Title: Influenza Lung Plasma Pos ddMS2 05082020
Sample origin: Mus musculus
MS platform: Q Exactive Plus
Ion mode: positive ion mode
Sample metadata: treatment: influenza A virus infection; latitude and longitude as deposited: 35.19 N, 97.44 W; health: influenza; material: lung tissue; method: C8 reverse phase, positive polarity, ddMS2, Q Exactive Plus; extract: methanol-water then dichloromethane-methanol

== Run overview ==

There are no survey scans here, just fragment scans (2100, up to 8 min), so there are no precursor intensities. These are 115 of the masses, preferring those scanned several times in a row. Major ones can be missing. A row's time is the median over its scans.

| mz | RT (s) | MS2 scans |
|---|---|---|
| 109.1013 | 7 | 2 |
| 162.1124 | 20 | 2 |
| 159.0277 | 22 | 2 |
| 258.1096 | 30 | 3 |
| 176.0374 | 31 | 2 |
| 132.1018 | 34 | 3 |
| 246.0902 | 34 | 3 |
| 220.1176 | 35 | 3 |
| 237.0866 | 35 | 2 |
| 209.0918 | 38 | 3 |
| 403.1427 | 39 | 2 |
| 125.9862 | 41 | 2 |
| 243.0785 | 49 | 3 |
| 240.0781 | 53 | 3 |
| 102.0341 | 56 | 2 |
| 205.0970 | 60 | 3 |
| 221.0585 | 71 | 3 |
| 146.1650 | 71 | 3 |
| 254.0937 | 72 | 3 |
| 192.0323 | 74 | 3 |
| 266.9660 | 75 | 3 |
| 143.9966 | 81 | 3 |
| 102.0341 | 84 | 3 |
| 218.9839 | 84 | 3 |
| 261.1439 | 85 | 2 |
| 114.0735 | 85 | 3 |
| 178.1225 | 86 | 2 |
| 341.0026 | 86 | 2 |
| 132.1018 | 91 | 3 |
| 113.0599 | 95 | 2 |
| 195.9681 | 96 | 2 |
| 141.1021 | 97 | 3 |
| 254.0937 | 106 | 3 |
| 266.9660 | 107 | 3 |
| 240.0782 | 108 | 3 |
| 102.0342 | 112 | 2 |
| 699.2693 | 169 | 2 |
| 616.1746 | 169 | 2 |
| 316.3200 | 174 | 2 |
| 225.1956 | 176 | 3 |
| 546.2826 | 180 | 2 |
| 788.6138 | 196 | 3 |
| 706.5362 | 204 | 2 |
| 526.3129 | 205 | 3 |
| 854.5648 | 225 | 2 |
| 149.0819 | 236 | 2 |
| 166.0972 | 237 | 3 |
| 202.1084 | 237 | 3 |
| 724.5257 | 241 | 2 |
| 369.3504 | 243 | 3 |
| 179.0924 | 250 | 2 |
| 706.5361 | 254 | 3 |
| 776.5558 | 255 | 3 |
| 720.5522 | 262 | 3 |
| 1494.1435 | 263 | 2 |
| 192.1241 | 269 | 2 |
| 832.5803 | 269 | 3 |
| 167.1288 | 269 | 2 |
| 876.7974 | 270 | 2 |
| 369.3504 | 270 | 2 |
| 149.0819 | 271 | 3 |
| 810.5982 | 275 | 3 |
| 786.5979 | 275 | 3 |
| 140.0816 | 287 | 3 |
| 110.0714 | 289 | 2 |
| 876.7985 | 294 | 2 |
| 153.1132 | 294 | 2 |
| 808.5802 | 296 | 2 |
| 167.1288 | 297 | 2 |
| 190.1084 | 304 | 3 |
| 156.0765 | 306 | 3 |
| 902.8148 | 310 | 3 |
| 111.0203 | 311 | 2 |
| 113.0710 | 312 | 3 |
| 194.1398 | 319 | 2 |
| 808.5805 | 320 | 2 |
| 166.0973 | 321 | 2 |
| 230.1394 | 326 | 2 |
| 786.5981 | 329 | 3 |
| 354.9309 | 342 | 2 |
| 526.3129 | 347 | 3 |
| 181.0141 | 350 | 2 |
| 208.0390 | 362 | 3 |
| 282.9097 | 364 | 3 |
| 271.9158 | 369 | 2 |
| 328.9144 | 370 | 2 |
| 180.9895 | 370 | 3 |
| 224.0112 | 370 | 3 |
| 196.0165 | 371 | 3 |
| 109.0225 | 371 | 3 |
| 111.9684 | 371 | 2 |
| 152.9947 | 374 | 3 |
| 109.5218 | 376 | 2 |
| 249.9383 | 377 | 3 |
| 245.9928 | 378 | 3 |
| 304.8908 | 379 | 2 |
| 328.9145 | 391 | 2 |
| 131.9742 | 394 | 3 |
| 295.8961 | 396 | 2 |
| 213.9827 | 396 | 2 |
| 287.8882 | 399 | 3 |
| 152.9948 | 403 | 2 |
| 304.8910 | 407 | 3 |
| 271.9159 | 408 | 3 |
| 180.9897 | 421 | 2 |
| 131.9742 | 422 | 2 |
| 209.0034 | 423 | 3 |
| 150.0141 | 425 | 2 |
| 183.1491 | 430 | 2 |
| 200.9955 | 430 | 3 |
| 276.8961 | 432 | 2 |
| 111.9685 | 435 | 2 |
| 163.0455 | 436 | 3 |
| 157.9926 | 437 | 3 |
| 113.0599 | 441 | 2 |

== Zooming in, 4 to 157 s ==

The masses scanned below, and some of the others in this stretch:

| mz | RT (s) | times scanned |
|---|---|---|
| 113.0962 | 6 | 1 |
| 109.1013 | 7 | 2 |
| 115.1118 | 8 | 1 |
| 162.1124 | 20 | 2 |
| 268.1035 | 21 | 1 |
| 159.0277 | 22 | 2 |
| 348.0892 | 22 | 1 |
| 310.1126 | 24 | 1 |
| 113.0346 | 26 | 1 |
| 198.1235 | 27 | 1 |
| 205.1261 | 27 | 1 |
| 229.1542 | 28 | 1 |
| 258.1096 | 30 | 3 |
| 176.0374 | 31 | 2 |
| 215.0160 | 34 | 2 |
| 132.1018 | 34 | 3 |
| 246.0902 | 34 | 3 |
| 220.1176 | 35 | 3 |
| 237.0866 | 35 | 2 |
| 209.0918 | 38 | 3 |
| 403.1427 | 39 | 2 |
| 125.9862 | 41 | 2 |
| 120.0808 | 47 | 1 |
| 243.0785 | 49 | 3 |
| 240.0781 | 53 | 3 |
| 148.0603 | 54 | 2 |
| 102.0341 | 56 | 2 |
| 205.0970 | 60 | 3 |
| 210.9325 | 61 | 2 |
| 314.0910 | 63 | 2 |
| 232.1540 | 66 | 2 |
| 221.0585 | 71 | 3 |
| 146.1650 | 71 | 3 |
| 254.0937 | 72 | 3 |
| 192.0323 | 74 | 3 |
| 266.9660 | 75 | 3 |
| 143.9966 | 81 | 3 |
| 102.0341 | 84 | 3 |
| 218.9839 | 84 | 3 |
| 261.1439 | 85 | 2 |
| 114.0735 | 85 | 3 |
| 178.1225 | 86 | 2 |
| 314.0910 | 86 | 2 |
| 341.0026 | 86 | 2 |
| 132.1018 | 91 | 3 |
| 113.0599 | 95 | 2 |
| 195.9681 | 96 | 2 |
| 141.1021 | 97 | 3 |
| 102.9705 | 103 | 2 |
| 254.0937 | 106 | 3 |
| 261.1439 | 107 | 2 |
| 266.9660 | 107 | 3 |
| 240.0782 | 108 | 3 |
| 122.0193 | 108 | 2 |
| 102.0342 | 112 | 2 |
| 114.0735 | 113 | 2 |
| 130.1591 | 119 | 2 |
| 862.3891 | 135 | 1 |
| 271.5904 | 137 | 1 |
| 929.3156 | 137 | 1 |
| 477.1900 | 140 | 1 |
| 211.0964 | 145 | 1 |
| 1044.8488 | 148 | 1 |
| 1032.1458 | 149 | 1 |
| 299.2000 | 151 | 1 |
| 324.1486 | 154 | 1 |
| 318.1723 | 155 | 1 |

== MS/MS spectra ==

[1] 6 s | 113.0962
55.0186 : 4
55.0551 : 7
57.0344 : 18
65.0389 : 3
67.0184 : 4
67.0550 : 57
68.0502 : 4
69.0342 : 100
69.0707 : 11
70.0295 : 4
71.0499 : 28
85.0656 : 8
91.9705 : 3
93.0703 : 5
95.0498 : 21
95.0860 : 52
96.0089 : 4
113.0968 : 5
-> Likely formula C7H12O ([M+H]+, ion C7H13O+). Confidence 0.86.
Chance of each structure for C7H12O [M+H]+:
- 4-Heptenal, CCC=CCCC=O (26%)
- 2-methylcyclohexanone, CC1CCCCC1=O (7%)
- 1-Hepten-3-one, C=CC(=O)CCCC (5%)
- 1,6-Heptadien-4-ol, C=CCC(O)CC=C (3%)
- something else (59%)
Annotated peaks:
- 113.0968 = precursor
- 95.0860 = C7H11+ (loss of H2O)
- 85.0656 = C5H9O+ (loss of C2H4)
- 71.0499 = C4H7O+ (loss of C3H6)
- 69.0707 = C5H9+ (loss of C2H4O)
- 69.0342 = C4H5O+ (loss of C3H8)
- 67.0550 = C5H7+ (loss of C2H6O)
- 57.0344 = C3H5O+ (loss of C4H8)
- 55.0551 = C4H7+ (loss of C3H6O)

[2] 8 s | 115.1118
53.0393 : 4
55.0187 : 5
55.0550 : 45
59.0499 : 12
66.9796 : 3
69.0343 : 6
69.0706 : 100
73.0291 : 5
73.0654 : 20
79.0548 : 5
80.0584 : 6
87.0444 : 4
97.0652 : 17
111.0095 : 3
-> Likely formula C7H14O ([M+H]+, ion C7H15O+). Confidence 0.92.
Annotated peaks:
- 73.0654 = C4H9O+ (loss of C3H6)
- 69.0706 = C5H9+ (loss of C2H6O)
- 59.0499 = C3H7O+ (loss of C4H8)
- 55.0550 = C4H7+ (loss of C3H8O)

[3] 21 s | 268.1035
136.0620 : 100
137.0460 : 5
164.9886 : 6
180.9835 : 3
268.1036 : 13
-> Likely formula C10H13N5O4 ([M+H]+, ion C10H14N5O4+). Confidence 0.95.
Chance of each structure for C10H13N5O4 [M+H]+:
- Adenosine, Nc1ncnc2c1ncn2C1OC(CO)C(O)C1O (33%)
- 2-(hydroxymethyl)-5-(2-imino-1H-purin-9-yl)oxolane-3,4-diol, N=c1nc2c(c[nH]1)ncn2C1OC(CO)C(O)C1O (4%)
- something else (63%)
Annotated peaks:
- 268.1036 = precursor
- 137.0460 = C5H5N4O+ (loss of C5H9NO3)
- 136.0620 = C5H6N5+ (loss of C5H8O4)

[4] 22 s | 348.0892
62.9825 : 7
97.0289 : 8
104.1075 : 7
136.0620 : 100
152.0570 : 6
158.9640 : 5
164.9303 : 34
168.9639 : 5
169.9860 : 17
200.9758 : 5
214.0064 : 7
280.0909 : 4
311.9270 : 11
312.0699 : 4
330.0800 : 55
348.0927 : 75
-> Likely N-Glycolylneuraminic acid, O=C(CO)NC1C(O)CC(O)(C(=O)O)OC1C(O)C(O)CO (C11H19NO10, [M+Na]+). Confidence 0.82.
Chance of each structure for C11H19NO10 [M+Na]+:
- N-Glycolylneuraminic acid, O=C(CO)NC1C(O)CC(O)(C(=O)O)OC1C(O)C(O)CO (82%)
- something else (18%)
Annotated peaks:
- 348.0927 = precursor
- 330.0800 = C11H17NNaO9+ (loss of H2O)
- 152.0570 = C4H10NO5+ (loss of C7H9NaO5)
- 136.0620 = C4H10NO4+
- 104.1075 = C5H14NO+
- 97.0289 = C5H5O2+

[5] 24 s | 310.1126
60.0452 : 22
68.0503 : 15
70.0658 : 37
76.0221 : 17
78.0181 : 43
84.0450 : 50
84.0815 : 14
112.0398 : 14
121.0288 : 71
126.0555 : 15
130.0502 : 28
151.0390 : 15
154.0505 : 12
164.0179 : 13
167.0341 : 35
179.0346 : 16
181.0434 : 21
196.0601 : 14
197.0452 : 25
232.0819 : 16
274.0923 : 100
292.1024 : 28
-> [M+H]+ of C11H19NO9; best candidate, uncertain: N-acetylneuraminate, CC(=O)NC1C(O)CC(O)(C(=O)O)OC1C(O)C(O)CO. Confidence 0.67.
Chance of each structure for C11H19NO9 [M+H]+:
- N-acetylneuraminate, CC(=O)NC1C(O)CC(O)(C(=O)O)OC1C(O)C(O)CO (67%)
- Aceneuramic acid, CC(=O)NC(C(O)CC(=O)C(=O)O)C(O)C(O)C(O)CO (6%)
- something else (27%)
Annotated peaks:
- 292.1024 = C11H18NO8+ (loss of H2O)
- 274.0923 = C11H16NO7+ (loss of 2 H2O)
- 232.0819 = C9H14NO6+ (loss of C2H6O3)
- 197.0452 = C9H9O5+
- 179.0346 = C9H7O4+
- 167.0341 = C8H7O4+
- 154.0505 = C7H8NO3+
- 151.0390 = C8H7O3+
- 130.0502 = C5H8NO3+ (loss of C6H12O6)
- 126.0555 = C6H8NO2+ (loss of C5H12O7)
- 121.0288 = C7H5O2+
- 112.0398 = C5H6NO2+ (loss of C6H14O7)
- 84.0815 = C5H10N+
- 84.0450 = C4H6NO+
- 78.0181 = CH4NO3+
- 70.0658 = C4H8N+
- 68.0503 = C4H6N+
- 60.0452 = C2H6NO+

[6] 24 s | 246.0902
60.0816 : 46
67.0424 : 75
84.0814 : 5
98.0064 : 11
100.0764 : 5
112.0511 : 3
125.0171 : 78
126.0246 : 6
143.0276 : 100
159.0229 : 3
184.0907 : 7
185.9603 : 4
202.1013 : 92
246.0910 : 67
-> Likely formula C9H16N3O3S ([M]+, ion C9H16N3O3S+). Confidence 0.81. Likely class: Carboxylic acids and derivatives.
Chance of each structure:
- C[N+](C)(C)C(C(=O)[O-])C(O)c1c[nH]c(=S)[nH]1 as [M+H]+ (27%)
- C[N+](C)(C)C(Cc1cnc(SO)[nH]1)C(=O)O as [M]+ (21%)
- something else (52%)
Annotated peaks:
- 246.0910 = precursor
- 202.1013 = C8H16N3OS+ (loss of CO2)
- 184.0907 = C8H14N3S+ (loss of CH2O3)
- 143.0276 = C5H7N2OS+ (loss of C4H9NO2)
- 125.0171 = C5H5N2S+ (loss of C4H11NO3)
- 100.0764 = C5H10NO+ (loss of C4H6N2O2S)
- 98.0064 = C4H4NS+ (loss of C5H12N2O3)
- 84.0814 = C5H10N+ (loss of C4H6N2O3S)
- 60.0816 = C3H10N+ (loss of C6H6N2O3S)

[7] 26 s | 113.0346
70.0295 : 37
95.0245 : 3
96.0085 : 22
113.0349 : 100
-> Likely Uracil, O=c1cc[nH]c(=O)[nH]1 (C4H4N2O2, [M+H]+). Confidence 0.79. Likely class: Diazines.
Chance of each structure for C4H4N2O2 [M+H]+:
- Uracil, O=c1cc[nH]c(=O)[nH]1 (79%)
- something else (21%)
Annotated peaks:
- 113.0349 = precursor
- 96.0085 = C4H2NO2+ (loss of NH3)
- 95.0245 = C4H3N2O+ (loss of H2O)
- 70.0295 = C3H4NO+ (loss of HNCO)

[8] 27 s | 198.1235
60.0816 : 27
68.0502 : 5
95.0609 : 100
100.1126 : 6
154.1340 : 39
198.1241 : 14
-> Likely Hercynine, C[N+](C)(C)C(Cc1cnc[nH]1)C(=O)[O-] (C9H15N3O2, [M+H]+). Confidence 0.71.
Chance of each structure for C9H15N3O2 [M+H]+:
- Hercynine, C[N+](C)(C)C(Cc1cnc[nH]1)C(=O)[O-] (71%)
- something else (29%)
Annotated peaks:
- 198.1241 = precursor
- 154.1340 = C8H16N3+ (loss of CO2)
- 100.1126 = C6H14N+ (loss of C3H2N2O2)
- 95.0609 = C5H7N2+ (loss of C4H9NO2)
- 68.0502 = C4H6N+ (loss of C5H10N2O2)
- 60.0816 = C3H10N+ protonated trimethylamine

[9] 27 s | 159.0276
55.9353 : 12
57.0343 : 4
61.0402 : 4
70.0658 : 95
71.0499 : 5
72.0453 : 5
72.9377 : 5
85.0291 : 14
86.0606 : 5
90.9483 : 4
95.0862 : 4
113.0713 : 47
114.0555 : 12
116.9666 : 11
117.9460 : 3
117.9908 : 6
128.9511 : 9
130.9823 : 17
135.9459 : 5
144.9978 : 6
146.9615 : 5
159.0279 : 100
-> Reads as inorganic or metal-containing ion. A better scan would help confirm this. Confidence 0.78.

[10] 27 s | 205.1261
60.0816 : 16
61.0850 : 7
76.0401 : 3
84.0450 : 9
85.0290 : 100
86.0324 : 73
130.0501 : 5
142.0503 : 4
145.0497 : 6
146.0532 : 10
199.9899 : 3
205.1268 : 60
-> Ion formula C9H18NO4+; adduct and structure open. What was isolated is the M+1 isotope of that ion. Confidence 0.98.

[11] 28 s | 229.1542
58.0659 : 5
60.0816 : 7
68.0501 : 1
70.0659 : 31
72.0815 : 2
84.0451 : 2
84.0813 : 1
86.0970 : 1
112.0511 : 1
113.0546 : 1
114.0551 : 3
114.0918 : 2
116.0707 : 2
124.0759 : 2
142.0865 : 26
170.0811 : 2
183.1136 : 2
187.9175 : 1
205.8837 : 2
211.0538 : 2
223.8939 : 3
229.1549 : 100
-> [M]+ of C11H21N2O3; best candidate, uncertain: Tmap, CC(C(=O)N1CCCC1C(=O)[O-])[N+](C)(C)C. Confidence 0.67. Likely class: Carboxylic acids and derivatives.
Chance of each structure for C11H20N2O3 [M]+:
- Tmap, CC(C(=O)N1CCCC1C(=O)[O-])[N+](C)(C)C (67%)
- something else (33%)
Annotated peaks:
- 229.1549 = precursor
- 183.1136 = C9H15N2O2+ (loss of C2H6O)
- 170.0811 = C8H12NO3+ (loss of C3H9N)
- 142.0865 = C7H12NO2+ (loss of C4H9NO)
- 124.0759 = C7H10NO+ (loss of C4H11NO2)
- 116.0707 = C5H10NO2+ (loss of C6H11NO)
- 114.0918 = C6H12NO+ (loss of C5H9NO2)
- 114.0551 = C5H8NO2+ (loss of C6H13NO)
- 86.0970 = C5H12N+ (loss of C6H9NO3)
- 84.0813 = C5H10N+ (loss of C6H11NO3)
- 84.0451 = C4H6NO+ (loss of C7H15NO2)
- 72.0815 = C4H10N+ (loss of C7H11NO3)
- 70.0659 = C4H8N+ (loss of C7H13NO3)
- 60.0816 = C3H10N+ (loss of C8H11NO3)
- 58.0659 = C3H8N+ (loss of C8H13NO3)

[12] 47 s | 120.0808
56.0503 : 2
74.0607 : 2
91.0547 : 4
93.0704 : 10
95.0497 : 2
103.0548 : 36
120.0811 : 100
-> Phenylethanolamine, C8H11NO, [M+H-H2O]+, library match (level 2). SMILES NCC(O)c1ccccc1.
Annotated peaks:
- 120.0811 = precursor
- 103.0548 = C8H7+ (loss of NH3)
- 93.0704 = C7H9+ (loss of HCN)
- 91.0547 = C7H7+ benzyl/tropylium

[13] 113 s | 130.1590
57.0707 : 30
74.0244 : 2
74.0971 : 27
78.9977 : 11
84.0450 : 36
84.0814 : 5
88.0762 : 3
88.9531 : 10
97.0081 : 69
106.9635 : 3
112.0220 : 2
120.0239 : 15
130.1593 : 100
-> Tentative composition C8H20N+.

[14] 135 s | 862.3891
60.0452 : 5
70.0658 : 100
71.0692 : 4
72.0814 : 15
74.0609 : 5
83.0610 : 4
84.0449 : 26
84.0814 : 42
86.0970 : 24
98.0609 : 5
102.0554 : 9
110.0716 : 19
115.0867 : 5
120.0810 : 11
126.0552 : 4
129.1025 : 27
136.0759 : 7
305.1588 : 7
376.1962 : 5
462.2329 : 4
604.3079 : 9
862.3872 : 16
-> Small ions: 120.0810 C8H10N+, 110.0716 C5H8N3+, 102.0554 C4H8NO2+, 86.0970 C5H12N+, 84.0814 C5H10N+, 84.0449 C4H6NO+, 72.0814 C4H10N+, 70.0658 C4H8N+, 60.0452 C2H6NO+. Often a marker: 110.0716 (histidine immonium), 86.0970 (leucine or isoleucine immonium), 84.0814 (lysine or pipecolate immonium); isomers are possible.

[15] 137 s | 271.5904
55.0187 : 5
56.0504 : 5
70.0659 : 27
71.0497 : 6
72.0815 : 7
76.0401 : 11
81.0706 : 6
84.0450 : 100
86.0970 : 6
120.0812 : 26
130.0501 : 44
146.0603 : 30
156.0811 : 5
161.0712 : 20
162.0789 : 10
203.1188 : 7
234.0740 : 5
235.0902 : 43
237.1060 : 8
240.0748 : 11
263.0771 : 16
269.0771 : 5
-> Small ions: 71.0497 C4H7O+, 70.0659 C4H8N+, 55.0187 C3H3O+. Often a marker: 70.0659 (proline immonium); isomers are possible.

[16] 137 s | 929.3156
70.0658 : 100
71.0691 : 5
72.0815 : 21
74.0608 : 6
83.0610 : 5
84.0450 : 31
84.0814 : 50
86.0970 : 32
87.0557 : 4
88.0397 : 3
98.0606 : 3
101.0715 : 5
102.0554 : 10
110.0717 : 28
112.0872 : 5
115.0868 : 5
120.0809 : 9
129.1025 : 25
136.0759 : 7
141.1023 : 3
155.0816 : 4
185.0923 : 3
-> Small ions: 120.0809 C8H10N+, 110.0717 C5H8N3+, 102.0554 C4H8NO2+, 86.0970 C5H12N+, 84.0814 C5H10N+, 84.0450 C4H6NO+, 83.0610 C4H7N2+, 74.0608 C3H8NO+, 72.0815 C4H10N+, 70.0658 C4H8N+. Often a marker: 110.0717 (histidine immonium), 86.0970 (leucine or isoleucine immonium), 84.0814 (lysine or pipecolate immonium); isomers are possible.

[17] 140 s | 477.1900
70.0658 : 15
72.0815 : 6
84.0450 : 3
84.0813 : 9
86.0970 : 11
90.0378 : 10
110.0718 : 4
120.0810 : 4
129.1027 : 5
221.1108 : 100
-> Small ions: 86.0970 C5H12N+, 84.0813 C5H10N+, 72.0815 C4H10N+, 70.0658 C4H8N+. Often a marker: 70.0658 (proline immonium); isomers are possible.

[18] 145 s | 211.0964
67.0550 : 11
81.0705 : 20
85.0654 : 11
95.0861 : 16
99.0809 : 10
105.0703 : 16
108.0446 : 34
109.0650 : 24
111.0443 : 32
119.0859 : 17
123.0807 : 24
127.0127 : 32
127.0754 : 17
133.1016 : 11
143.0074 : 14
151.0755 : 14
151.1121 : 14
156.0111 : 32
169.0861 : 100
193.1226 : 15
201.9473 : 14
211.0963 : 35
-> Ion formula C11H15O4+; adduct and structure open. Confidence 0.99.
Chance of each structure for C11H14O4 [M+H]+:
- 2-acetyl-5-methoxy-6,6-dimethylcyclohex-4-ene-1,3-dione, COC1=CC(=O)C(C(C)=O)C(=O)C1(C)C (5%)
- CC(=O)OC1C2CC3C1OC(=O)C3C2C (4%)
- CC(=O)OC1C2CC3C(=O)OC1(C)C3C2 (4%)
- something else (87%)
Annotated peaks:
- 211.0963 = precursor
- 169.0861 = C9H13O3+ (loss of C2H2O)
- 151.0755 = C9H11O2+ (loss of C2H4O2)
- 133.1016 = C10H13+ (loss of CH2O4)
- 127.0754 = C7H11O2+ (loss of C4H4O2)
- 123.0807 = C8H11O+ (loss of C3H4O3)
- 119.0859 = C9H11+ (loss of C2H4O4)
- 111.0443 = C6H7O2+ (loss of C5H8O2)
- 109.0650 = C7H9O+ (loss of C4H6O3)
- 105.0703 = C8H9+ (loss of C3H6O4)
- 99.0809 = C6H11O+ (loss of C5H4O3)
- 95.0861 = C7H11+ (loss of C4H4O4)
- 85.0654 = C5H9O+ (loss of C6H6O3)
- 81.0705 = C6H9+ (loss of C5H6O4)
- 67.0550 = C5H7+ (loss of C6H8O4)

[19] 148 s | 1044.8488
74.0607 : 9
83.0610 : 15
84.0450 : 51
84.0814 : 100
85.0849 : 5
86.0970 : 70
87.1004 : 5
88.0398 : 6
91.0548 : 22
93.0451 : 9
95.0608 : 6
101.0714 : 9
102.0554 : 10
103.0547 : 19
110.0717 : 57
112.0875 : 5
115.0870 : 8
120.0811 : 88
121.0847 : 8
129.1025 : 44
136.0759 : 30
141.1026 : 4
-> Small ions: 120.0811 C8H10N+, 115.0870 C5H11N2O+, 110.0717 C5H8N3+, 103.0547 C8H7+, 102.0554 C4H8NO2+, 101.0714 C4H9N2O+, 95.0608 C5H7N2+, 93.0451 C5H5N2+, 91.0548 C7H7+, 88.0398 C3H6NO2+, 86.0970 C5H12N+, 84.0814 C5H10N+, 84.0450 C4H6NO+, 83.0610 C4H7N2+, 74.0607 C3H8NO+. Often a marker: 120.0811 (phenylalanine immonium), 110.0717 (histidine immonium), 91.0548 (benzyl or tropylium); isomers are possible.

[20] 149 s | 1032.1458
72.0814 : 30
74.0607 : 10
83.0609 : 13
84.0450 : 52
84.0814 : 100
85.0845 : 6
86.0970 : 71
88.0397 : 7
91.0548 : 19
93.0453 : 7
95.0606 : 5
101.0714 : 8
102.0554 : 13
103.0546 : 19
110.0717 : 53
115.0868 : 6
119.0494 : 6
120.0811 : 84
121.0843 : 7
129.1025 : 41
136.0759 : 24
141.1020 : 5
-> Small ions: 120.0811 C8H10N+, 115.0868 C5H11N2O+, 110.0717 C5H8N3+, 103.0546 C8H7+, 102.0554 C4H8NO2+, 101.0714 C4H9N2O+, 93.0453 C5H5N2+, 91.0548 C7H7+, 88.0397 C3H6NO2+, 86.0970 C5H12N+, 84.0814 C5H10N+, 84.0450 C4H6NO+, 83.0609 C4H7N2+, 74.0607 C3H8NO+, 72.0814 C4H10N+. Often a marker: 120.0811 (phenylalanine immonium), 110.0717 (histidine immonium), 91.0548 (benzyl or tropylium); isomers are possible.

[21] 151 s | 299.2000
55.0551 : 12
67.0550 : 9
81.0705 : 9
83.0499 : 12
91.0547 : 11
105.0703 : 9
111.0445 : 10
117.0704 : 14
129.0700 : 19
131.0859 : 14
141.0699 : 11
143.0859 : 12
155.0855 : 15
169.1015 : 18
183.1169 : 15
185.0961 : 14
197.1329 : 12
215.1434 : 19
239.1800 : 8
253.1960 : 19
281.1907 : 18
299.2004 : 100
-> Ion formula C20H27O2+; adduct and structure open. Confidence 1.00.
Annotated peaks:
- 299.2004 = precursor
- 281.1907 = C20H25O+ (loss of H2O)
- 253.1960 = C19H25+ (loss of CH2O2)
- 239.1800 = C18H23+ (loss of C2H4O2)
- 215.1434 = C15H19O+ (loss of C5H8O)
- 197.1329 = C15H17+ (loss of C5H10O2)
- 185.0961 = C13H13O+ (loss of C7H14O)
- 183.1169 = C14H15+ (loss of C6H12O2)
- 169.1015 = C13H13+ (loss of C7H14O2)
- 155.0855 = C12H11+ (loss of C8H16O2)
- 143.0859 = C11H11+ (loss of C9H16O2)
- 141.0699 = C11H9+ (loss of C9H18O2)
- 131.0859 = C10H11+ (loss of C10H16O2)
- 129.0700 = C10H9+ (loss of C10H18O2)
- 117.0704 = C9H9+ (loss of C11H18O2)
- 111.0445 = C6H7O2+ (loss of C14H20)
- 105.0703 = C8H9+ (loss of C12H18O2)
- 91.0547 = C7H7+
- 83.0499 = C5H7O+
- 81.0705 = C6H9+
- 67.0550 = C5H7+
- 55.0551 = C4H7+

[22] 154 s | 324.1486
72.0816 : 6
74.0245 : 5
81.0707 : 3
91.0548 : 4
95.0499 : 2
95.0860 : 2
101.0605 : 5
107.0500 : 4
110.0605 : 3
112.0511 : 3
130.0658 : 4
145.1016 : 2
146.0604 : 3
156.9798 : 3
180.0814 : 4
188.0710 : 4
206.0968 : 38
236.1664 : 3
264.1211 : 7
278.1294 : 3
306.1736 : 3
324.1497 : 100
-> Small ions: 145.1016 C11H13+, 130.0658 C9H8N+, 110.0605 C6H8NO+, 107.0500 C7H7O+, 101.0605 C5H9O2+, 95.0860 C7H11+, 95.0499 C6H7O+, 91.0548 C7H7+, 81.0707 C6H9+, 74.0245 C2H4NO2+, 72.0816 C4H10N+.

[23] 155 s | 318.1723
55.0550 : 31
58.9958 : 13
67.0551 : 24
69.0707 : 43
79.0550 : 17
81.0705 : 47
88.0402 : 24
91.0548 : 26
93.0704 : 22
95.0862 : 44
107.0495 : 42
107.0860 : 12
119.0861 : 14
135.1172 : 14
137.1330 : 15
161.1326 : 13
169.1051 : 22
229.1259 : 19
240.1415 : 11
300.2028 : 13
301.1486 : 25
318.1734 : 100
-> Likely formula C15H27NO4S ([M+H]+, ion C15H28NO4S+). Confidence 0.75.
Chance of each structure for C15H27NO4S [M+H]+:
- CCCCCC=CCCC(CC(=O)O)SCC(N)C(=O)O (in silico) (11%)
- something else (89%)
Annotated peaks:
- 318.1734 = precursor
- 301.1486 = C15H25O4S+ (loss of NH3)
- 240.1415 = C13H22NOS+ (loss of C2H6O3)
- 229.1259 = C12H21O2S+ (loss of C3H7NO2)
- 169.1051 = C10H17S+ (loss of C5H11NO4)
- 161.1326 = C12H17+
- 137.1330 = C10H17+ (loss of C5H11NO4S)
- 135.1172 = C10H15+ (loss of C5H13NO4S)
- 119.0861 = C9H11+
- 107.0860 = C8H11+
- 107.0495 = C7H7O+
- 95.0862 = C7H11+
- 93.0704 = C7H9+
- 91.0548 = C7H7+
- 88.0402 = C3H6NO2+
- 81.0705 = C6H9+
- 79.0550 = C6H7+
- 69.0707 = C5H9+
- 67.0551 = C5H7+
- 58.9958 = C2H3S+
- 55.0550 = C4H7+

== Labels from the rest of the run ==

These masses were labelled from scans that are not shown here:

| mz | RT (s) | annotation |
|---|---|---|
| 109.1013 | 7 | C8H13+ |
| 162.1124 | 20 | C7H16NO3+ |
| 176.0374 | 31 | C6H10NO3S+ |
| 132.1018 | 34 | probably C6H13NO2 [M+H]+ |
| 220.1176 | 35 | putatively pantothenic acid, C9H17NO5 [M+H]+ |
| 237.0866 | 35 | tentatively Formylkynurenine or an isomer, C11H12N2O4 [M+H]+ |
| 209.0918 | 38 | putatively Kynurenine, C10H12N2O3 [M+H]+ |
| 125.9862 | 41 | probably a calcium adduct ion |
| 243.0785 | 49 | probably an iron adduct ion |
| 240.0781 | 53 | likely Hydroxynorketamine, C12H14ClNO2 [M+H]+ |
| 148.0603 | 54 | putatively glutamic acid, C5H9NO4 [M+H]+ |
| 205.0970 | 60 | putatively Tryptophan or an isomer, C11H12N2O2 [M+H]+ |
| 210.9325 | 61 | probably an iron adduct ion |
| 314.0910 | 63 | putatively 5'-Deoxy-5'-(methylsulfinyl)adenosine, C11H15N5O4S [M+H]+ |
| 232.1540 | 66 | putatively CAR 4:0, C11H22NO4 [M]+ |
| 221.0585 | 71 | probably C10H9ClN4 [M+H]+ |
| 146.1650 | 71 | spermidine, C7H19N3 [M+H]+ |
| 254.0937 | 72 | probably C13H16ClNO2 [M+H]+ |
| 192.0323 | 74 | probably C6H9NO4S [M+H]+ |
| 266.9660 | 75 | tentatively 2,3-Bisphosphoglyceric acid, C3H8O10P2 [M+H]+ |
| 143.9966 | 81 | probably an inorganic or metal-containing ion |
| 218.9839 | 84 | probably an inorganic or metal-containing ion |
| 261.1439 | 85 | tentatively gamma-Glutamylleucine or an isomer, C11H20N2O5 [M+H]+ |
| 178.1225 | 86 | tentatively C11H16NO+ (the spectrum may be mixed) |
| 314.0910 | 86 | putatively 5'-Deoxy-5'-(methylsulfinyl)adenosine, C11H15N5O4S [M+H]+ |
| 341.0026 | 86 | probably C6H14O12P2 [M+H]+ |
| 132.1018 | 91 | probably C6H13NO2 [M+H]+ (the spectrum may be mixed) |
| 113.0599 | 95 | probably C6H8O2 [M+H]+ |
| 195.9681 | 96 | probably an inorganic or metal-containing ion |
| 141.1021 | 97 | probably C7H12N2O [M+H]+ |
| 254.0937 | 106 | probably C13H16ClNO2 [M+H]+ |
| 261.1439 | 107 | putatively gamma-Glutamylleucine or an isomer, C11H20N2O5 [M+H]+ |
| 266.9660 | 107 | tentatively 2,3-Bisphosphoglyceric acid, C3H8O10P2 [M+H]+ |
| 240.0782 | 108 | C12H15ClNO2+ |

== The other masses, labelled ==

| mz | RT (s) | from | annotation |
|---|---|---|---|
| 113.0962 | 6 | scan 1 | probably C7H12O [M+H]+ |
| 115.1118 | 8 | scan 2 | probably C7H14O [M+H]+ |
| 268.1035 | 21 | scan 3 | probably C10H13N5O4 [M+H]+ |
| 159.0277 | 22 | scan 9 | probably an inorganic or metal-containing ion |
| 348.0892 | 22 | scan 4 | likely N-Glycolylneuraminic acid, C11H19NO10 [M+Na]+ |
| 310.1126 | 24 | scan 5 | tentatively N-acetylneuraminate, C11H19NO9 [M+H]+ |
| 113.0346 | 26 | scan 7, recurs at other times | likely Uracil, C4H4N2O2 [M+H]+ (perhaps background, or a peak's tail) |
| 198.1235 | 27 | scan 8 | likely Hercynine, C9H15N3O2 [M+H]+ |
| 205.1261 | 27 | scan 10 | perhaps an isotope peak of C9H18NO4+ |
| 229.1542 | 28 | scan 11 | tentatively Tmap, C11H21N2O3 [M]+ |
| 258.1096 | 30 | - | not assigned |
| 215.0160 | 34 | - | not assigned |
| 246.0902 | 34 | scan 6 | probably C9H16N3O3S [M]+ |
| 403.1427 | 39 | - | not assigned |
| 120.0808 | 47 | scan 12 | putatively Phenylethanolamine, C8H11NO [M+H-H2O]+ |
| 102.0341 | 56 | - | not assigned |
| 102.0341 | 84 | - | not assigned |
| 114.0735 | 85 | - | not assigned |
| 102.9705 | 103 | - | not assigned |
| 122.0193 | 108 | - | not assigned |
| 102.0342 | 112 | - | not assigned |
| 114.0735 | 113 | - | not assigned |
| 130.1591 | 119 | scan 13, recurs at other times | tentatively C8H20N+ (perhaps background, or a peak's tail) |
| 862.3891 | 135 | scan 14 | not assigned |
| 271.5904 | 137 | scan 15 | not assigned |
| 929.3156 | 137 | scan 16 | not assigned |
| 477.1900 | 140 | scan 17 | not assigned |
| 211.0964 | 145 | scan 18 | C11H15O4+ |
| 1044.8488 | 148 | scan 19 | not assigned |
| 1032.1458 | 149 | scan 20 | not assigned |
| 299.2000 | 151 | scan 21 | C20H27O2+ |
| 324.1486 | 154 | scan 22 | not assigned |
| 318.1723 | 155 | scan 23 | probably C15H27NO4S [M+H]+ |